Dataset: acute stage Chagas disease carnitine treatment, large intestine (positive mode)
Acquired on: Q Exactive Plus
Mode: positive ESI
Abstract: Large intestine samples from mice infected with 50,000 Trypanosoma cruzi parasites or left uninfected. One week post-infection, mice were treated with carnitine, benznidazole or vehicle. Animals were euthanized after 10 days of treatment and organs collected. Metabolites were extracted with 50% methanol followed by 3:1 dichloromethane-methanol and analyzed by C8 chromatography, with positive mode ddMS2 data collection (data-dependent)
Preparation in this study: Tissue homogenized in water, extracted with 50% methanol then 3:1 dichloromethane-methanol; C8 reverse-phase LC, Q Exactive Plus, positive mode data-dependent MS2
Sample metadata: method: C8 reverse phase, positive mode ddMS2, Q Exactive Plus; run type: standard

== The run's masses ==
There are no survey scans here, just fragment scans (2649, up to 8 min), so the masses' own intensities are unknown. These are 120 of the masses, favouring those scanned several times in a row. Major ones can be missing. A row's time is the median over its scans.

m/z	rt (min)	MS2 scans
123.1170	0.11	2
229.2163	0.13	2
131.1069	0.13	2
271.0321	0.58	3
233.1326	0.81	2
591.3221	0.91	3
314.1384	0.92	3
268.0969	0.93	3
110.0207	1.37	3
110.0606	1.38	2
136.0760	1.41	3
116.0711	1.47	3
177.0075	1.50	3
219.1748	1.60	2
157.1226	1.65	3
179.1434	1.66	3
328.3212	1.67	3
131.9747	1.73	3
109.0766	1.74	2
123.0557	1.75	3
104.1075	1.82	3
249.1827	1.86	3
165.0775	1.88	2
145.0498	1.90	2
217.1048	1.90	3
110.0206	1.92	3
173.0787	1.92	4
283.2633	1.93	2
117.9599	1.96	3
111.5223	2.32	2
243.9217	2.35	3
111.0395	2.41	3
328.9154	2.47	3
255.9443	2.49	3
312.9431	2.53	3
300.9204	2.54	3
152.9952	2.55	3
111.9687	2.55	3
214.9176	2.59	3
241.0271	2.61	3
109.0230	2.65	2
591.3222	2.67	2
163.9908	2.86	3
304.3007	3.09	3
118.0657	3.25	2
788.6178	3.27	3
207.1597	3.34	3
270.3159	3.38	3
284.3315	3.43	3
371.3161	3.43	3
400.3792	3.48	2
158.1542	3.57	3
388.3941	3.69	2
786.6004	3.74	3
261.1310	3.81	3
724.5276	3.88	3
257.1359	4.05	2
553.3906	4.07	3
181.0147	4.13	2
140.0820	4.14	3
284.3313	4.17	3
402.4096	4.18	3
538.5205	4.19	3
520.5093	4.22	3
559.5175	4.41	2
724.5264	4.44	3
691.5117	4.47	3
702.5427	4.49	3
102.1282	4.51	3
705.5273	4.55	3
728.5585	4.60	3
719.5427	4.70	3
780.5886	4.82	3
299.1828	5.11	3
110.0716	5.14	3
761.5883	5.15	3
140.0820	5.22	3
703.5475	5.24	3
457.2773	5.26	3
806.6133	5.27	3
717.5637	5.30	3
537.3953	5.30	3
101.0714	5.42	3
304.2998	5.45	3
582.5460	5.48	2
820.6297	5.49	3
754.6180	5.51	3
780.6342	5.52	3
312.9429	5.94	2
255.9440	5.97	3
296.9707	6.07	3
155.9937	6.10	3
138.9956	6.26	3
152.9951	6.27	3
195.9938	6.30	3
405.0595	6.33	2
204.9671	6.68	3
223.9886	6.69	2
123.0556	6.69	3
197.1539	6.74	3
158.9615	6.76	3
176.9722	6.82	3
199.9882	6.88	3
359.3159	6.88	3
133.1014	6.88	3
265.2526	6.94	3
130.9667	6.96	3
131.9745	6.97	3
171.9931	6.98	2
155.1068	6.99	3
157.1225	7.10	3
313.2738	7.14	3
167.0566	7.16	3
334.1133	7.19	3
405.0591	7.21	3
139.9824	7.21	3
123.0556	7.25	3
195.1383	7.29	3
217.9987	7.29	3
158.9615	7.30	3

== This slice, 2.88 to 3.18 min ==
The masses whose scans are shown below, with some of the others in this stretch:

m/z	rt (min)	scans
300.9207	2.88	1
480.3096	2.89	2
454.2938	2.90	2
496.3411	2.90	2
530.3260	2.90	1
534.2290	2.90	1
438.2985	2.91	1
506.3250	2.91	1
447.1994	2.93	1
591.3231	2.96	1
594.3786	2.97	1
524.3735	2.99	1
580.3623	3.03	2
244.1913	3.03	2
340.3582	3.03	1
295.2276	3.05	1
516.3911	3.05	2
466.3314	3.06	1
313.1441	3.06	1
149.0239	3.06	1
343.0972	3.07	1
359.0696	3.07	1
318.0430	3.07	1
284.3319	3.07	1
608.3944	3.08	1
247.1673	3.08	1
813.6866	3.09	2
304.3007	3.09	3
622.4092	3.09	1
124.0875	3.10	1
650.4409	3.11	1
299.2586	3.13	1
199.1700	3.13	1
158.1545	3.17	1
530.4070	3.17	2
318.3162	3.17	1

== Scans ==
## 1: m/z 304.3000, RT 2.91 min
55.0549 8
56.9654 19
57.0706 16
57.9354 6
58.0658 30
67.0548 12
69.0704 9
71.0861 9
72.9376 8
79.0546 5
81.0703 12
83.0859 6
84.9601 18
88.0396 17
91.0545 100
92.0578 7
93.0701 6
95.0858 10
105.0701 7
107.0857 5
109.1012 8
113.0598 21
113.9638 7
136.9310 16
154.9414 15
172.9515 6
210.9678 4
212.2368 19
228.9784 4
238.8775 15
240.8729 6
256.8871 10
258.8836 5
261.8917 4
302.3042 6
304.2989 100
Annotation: Composition C21H38N+; not identified further. Estimated probability 0.99.
Annotated peaks: 304.2989 C21H38N+ precursor; 212.2368 C14H30N+; 109.1012 C8H13+; 107.0857 C8H11+; 105.0701 C8H9+; 95.0858 C7H11+; 93.0701 C7H9+; 91.0545 C7H7+; 83.0859 C6H11+; 81.0703 C6H9+; 79.0546 C6H7+; 71.0861 C5H11+; 69.0704 C5H9+; 67.0548 C5H7+; 58.0658 C3H8N+; 57.0706 C4H9+; 55.0549 C4H7+

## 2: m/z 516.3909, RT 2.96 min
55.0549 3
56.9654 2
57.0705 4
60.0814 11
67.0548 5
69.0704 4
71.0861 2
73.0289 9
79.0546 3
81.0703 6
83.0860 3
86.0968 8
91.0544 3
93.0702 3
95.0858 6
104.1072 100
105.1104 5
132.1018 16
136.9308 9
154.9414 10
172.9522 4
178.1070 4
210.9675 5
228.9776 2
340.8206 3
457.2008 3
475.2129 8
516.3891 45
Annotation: [M+H]+ of C28H53NO7; a weak lead is LDGCC 18:1, CCCCCCCCC=CCCCCCCCC(=O)OCC(O)COC(OCC[N+](C)(C)C)C(=O)[O-] or something close to it. This scan alone may not settle the call. Estimated probability 0.54.
Annotated peaks: 516.3891 C28H54NO7+ precursor; 132.1018 C6H14NO2+; 104.1072 C5H14NO+; 95.0858 C7H11+; 86.0968 C5H12N+; 81.0703 C6H9+; 73.0289 C3H5O2+; 67.0548 C5H7+; 60.0814 C3H10N+

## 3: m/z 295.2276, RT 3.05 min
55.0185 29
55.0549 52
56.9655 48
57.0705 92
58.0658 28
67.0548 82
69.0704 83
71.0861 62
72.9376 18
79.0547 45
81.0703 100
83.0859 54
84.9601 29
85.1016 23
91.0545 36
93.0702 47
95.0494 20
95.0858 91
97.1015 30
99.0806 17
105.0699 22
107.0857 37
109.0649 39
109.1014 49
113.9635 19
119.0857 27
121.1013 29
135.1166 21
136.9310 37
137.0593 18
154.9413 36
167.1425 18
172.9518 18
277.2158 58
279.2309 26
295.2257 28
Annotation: Ion C18H31O3+, likely [M+H]+ of C18H30O3; structure open. Estimated probability 0.77.
Annotated peaks: 295.2257 C18H31O3+ precursor; 277.2158 C18H29O2+; 167.1425 C11H19O+; 137.0593 C8H9O2+; 135.1166 C10H15+; 121.1013 C9H13+; 119.0857 C9H11+; 109.1014 C8H13+; 109.0649 C7H9O+; 107.0857 C8H11+; 105.0699 C8H9+; 99.0806 C6H11O+; 97.1015 C7H13+; 95.0858 C7H11+; 95.0494 C6H7O+; 93.0702 C7H9+; 91.0545 C7H7+; 85.1016 C6H13+; 83.0859 C6H11+; 81.0703 C6H9+; 79.0547 C6H7+; 71.0861 C5H11+; 69.0704 C5H9+; 67.0548 C5H7+; 57.0705 C4H9+; 55.0549 C4H7+; 55.0185 C3H3O+

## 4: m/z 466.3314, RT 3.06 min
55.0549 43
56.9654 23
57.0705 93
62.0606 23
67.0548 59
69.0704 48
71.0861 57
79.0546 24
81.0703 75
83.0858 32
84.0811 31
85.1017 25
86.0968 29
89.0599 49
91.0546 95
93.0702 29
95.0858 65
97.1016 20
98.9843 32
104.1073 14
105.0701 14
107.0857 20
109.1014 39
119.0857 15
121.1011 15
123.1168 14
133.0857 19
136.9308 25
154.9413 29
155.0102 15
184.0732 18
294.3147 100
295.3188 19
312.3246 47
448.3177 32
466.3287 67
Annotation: Ion C23H49NO6P+, likely [M+H]+ of C23H48NO6P; structure open. Estimated probability 0.84.
Annotated peaks: 466.3287 C23H49NO6P+ precursor; 448.3177 C23H47NO5P+; 294.3147 C20H40N+; 184.0732 C5H15NO4P+; 155.0102 C3H8O5P+; 123.1168 C9H15+; 121.1011 C9H13+; 119.0857 C9H11+; 109.1014 C8H13+; 107.0857 C8H11+; 105.0701 C8H9+; 104.1073 C5H14NO+; 98.9843 H4O4P+; 97.1016 C7H13+; 95.0858 C7H11+; 93.0702 C7H9+; 91.0546 C7H7+; 86.0968 C5H12N+; 85.1017 C6H13+; 84.0811 C5H10N+; 83.0858 C6H11+; 81.0703 C6H9+; 79.0546 C6H7+; 71.0861 C5H11+; 69.0704 C5H9+; 67.0548 C5H7+; 62.0606 C2H8NO+; 57.0705 C4H9+; 55.0549 C4H7+

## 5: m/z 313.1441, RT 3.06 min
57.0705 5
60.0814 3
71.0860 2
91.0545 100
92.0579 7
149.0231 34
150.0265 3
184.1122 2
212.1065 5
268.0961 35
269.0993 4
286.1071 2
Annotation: Benzyl butyl phthalate, CCCCOC(=O)c1ccccc1C(=O)OCc1ccccc1 or a close isomer (C19H20O4, [M+H]+). Estimated probability 0.90.
Annotated peaks: 149.0231 C8H5O3+; 91.0545 C7H7+; 57.0705 C4H9+

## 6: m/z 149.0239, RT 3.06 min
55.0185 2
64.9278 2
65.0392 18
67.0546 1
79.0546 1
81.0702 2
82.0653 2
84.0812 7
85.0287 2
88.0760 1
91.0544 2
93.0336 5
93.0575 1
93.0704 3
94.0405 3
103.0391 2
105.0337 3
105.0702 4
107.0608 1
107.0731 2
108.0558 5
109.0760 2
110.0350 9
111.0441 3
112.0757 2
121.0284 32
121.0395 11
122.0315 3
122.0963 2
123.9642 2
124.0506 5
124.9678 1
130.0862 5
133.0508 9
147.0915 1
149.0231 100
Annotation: Losses from the precursor: CO to 121.0284. By mass alone: 93.0336 C6H5O+, 85.0287 C4H5O2+, 82.0653 C5H8N+.

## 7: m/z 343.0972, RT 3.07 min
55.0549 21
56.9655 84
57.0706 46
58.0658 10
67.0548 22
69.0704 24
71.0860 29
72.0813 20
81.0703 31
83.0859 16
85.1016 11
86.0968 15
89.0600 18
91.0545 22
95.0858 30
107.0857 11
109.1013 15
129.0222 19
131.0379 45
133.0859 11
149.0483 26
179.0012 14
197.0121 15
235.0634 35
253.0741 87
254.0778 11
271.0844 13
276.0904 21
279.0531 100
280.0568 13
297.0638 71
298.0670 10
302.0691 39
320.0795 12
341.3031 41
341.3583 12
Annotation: By mass alone: 109.1013 C8H13+, 107.0857 C8H11+, 95.0858 C7H11+, 91.0545 C7H7+, 89.0600 C4H9O2+, 86.0968 C5H12N+, 85.1016 C6H13+, 83.0859 C6H11+, 81.0703 C6H9+, 72.0813 C4H10N+, 71.0860 C5H11+, 69.0704 C5H9+, 67.0548 C5H7+, 58.0658 C3H8N+, 57.0706 C4H9+, 55.0549 C4H7+.

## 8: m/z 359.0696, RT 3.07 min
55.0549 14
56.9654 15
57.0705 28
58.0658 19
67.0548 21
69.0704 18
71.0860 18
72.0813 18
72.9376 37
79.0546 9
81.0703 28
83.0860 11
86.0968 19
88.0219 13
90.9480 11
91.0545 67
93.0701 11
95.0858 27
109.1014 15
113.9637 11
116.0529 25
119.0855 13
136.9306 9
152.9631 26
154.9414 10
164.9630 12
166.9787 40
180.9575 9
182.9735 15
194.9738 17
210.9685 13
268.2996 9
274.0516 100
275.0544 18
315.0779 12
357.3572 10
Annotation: By mass alone: 119.0855 C9H11+, 109.1014 C8H13+, 95.0858 C7H11+, 93.0701 C7H9+, 91.0545 C7H7+, 86.0968 C5H12N+, 83.0860 C6H11+, 81.0703 C6H9+, 79.0546 C6H7+, 72.0813 C4H10N+, 71.0860 C5H11+, 69.0704 C5H9+, 67.0548 C5H7+, 58.0658 C3H8N+, 57.0705 C4H9+, 55.0549 C4H7+.

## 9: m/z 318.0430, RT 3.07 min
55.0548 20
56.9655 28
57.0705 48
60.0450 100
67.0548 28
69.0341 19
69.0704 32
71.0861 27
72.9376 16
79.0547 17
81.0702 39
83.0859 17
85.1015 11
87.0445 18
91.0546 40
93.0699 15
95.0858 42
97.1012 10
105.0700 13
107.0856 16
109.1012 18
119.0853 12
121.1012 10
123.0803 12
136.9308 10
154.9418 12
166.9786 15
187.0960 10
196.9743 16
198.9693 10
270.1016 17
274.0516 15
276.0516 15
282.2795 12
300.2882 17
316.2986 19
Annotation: By mass alone: 109.1012 C8H13+, 107.0856 C8H11+, 105.0700 C8H9+, 97.1012 C7H13+, 95.0858 C7H11+, 93.0699 C7H9+, 91.0546 C7H7+, 87.0445 C4H7O2+, 85.1015 C6H13+, 83.0859 C6H11+, 81.0702 C6H9+, 79.0547 C6H7+, 71.0861 C5H11+, 69.0704 C5H9+, 69.0341 C4H5O+, 67.0548 C5H7+, 60.0450 C2H6NO+, 57.0705 C4H9+, 55.0548 C4H7+. Candidate ion formulas, none certain: C15H12NO5S+, score 0.46; C9H13NNaO10+, score 0.19.

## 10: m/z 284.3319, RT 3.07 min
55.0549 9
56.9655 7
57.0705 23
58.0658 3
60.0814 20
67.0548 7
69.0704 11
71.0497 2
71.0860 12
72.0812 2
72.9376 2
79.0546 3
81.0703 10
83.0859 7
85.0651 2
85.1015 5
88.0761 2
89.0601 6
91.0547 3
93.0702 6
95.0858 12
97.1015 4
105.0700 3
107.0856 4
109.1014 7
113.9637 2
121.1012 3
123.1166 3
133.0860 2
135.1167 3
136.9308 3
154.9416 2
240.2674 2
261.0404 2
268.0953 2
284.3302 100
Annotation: [M]+ of C19H42N; a weak lead is cetrimonium, CCCCCCCCCCCCCCCC[N+](C)(C)C or something close to it. Estimated probability 0.53.
Annotated peaks: 284.3302 C19H42N+ precursor; 97.1015 C7H13+; 85.1015 C6H13+; 83.0859 C6H11+; 72.0812 C4H10N+; 71.0860 C5H11+; 69.0704 C5H9+; 60.0814 C3H10N+; 58.0658 C3H8N+; 57.0705 C4H9+; 55.0549 C4H7+

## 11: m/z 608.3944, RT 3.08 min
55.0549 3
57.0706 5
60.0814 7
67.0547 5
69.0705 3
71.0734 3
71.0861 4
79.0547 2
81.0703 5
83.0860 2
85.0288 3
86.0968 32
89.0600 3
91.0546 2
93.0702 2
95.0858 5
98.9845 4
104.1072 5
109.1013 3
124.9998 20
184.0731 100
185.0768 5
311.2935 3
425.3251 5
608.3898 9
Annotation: A weak lead: PC 22:1;O, C30H58NO9P, [M+H]+. Estimated probability 0.78.
Annotated peaks: 608.3898 C30H59NO9P+ precursor; 425.3251 C25H45O5+; 184.0731 C5H15NO4P+; 124.9998 C2H6O4P+; 104.1072 C5H14NO+; 95.0858 C7H11+; 86.0968 C5H12N+; 81.0703 C6H9+; 67.0547 C5H7+; 60.0814 C3H10N+; 57.0706 C4H9+

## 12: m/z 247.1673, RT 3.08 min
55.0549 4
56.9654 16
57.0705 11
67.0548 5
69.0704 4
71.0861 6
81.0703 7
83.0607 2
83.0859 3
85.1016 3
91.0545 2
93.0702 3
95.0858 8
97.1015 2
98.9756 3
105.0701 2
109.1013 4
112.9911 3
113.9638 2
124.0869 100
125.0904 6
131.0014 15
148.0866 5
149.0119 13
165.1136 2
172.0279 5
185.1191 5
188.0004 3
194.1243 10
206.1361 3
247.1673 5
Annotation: Best ion formula, uncertain: C12H19N6+. Estimated probability 0.68.
Annotated peaks: 247.1673 C12H19N6+ precursor; 148.0866 C8H10N3+; 124.0869 C6H10N3+; 95.0858 C7H11+; 81.0703 C6H9+; 71.0861 C5H11+; 69.0704 C5H9+; 67.0548 C5H7+; 57.0705 C4H9+

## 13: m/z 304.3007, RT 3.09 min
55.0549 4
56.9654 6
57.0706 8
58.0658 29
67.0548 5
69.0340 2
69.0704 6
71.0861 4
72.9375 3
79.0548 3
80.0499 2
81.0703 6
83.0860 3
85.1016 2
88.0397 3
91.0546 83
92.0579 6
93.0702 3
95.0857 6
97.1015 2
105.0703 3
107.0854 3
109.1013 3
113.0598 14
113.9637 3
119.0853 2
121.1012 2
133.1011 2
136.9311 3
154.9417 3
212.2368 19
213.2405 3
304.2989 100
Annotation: [M]+ of C21H38N; probably Benzododecinium, CCCCCCCCCCCC[N+](C)(C)Cc1ccccc1 or a near isomer. Estimated probability 0.87.
Chance of each structure for C21H38N [M]+: Benzododecinium, CCCCCCCCCCCC[N+](C)(C)Cc1ccccc1, p=44%; other, p=56%
Annotated peaks: 304.2989 C21H38N+ precursor; 212.2368 C14H30N+; 95.0857 C7H11+; 93.0702 C7H9+; 91.0546 C7H7+; 81.0703 C6H9+; 71.0861 C5H11+; 69.0704 C5H9+; 67.0548 C5H7+; 58.0658 C3H8N+; 57.0706 C4H9+; 55.0549 C4H7+

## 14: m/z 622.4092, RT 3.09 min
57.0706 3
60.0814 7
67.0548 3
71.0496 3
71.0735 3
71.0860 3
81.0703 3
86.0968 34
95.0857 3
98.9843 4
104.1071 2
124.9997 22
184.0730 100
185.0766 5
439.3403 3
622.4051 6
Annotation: Likely the lipid PC 23:1;O (C31H60NO9P, [M+H]+). Estimated probability 0.80.
Annotated peaks: 622.4051 C31H61NO9P+ precursor; 184.0730 C5H15NO4P+; 124.9997 C2H6O4P+; 86.0968 C5H12N+; 60.0814 C3H10N+

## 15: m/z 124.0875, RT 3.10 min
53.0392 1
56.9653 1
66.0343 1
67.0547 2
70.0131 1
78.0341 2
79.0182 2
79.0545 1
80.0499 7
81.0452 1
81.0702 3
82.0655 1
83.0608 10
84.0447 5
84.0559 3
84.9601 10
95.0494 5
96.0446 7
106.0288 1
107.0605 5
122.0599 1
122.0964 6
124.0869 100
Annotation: Composition C6H10N3+; not identified further.

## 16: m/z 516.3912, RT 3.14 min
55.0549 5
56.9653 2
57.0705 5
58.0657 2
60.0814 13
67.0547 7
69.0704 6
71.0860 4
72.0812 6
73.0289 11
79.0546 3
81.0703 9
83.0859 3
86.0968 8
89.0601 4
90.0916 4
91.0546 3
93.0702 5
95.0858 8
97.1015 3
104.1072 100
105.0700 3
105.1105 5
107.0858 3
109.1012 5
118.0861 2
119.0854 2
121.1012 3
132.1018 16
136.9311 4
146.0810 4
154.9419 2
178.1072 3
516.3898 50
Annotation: [M+H]+ of C28H53NO7; a weak lead is LDGCC 18:1, CCCCCCCCC=CCCCCCCCC(=O)OCC(O)COC(OCC[N+](C)(C)C)C(=O)[O-] or something close to it. This scan alone may not settle the call. Estimated probability 0.65.
Chance of each structure for C28H53NO7 [M+H]+: LDGCC 18:1, CCCCCCCCC=CCCCCCCCC(=O)OCC(O)COC(OCC[N+](C)(C)C)C(=O)[O-], p=40%; other, p=60%
Annotated peaks: 516.3898 C28H54NO7+ precursor; 132.1018 C6H14NO2+; 109.1012 C8H13+; 104.1072 C5H14NO+; 95.0858 C7H11+; 93.0702 C7H9+; 86.0968 C5H12N+; 81.0703 C6H9+; 73.0289 C3H5O2+; 72.0812 C4H10N+; 71.0860 C5H11+; 69.0704 C5H9+; 67.0547 C5H7+; 60.0814 C3H10N+; 57.0705 C4H9+; 55.0549 C4H7+

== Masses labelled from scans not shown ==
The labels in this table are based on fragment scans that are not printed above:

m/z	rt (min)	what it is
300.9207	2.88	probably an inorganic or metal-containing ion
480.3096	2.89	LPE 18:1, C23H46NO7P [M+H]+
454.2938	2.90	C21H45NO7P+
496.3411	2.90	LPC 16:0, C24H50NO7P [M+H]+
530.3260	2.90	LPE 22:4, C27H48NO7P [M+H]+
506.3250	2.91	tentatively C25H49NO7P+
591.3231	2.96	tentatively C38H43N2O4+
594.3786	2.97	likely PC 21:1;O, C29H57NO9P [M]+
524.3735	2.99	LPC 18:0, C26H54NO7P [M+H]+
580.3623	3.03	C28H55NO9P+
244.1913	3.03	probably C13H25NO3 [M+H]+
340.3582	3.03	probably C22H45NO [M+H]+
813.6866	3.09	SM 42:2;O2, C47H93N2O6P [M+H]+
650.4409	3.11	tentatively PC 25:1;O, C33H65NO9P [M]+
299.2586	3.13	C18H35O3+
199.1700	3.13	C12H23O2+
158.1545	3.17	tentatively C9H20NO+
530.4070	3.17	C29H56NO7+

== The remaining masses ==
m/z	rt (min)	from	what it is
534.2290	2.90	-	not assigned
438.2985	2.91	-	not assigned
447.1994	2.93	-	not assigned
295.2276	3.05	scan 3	probably C18H30O3 [M+H]+
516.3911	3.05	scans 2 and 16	tentatively LDGCC 18:1 or an isomer, C28H53NO7 [M+H]+
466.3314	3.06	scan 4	probably C23H48NO6P [M+H]+
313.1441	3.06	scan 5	Benzyl butyl phthalate or an isomer, C19H20O4 [M+H]+, usually a lab contaminant
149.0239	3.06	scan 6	not assigned
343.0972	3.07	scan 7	not assigned
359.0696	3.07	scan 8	not assigned
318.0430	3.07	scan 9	not assigned
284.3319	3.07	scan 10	tentatively cetrimonium or an isomer, C19H42N [M]+, usually a lab contaminant
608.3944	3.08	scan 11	tentatively PC 22:1;O, C30H58NO9P [M+H]+
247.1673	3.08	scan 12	tentatively C12H19N6+
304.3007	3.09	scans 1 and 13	likely Benzododecinium or an isomer, C21H38N [M]+, usually a lab contaminant
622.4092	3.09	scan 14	likely PC 23:1;O, C31H60NO9P [M+H]+
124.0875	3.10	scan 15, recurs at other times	probably C6H10N3+ (perhaps background, or a peak's tail)
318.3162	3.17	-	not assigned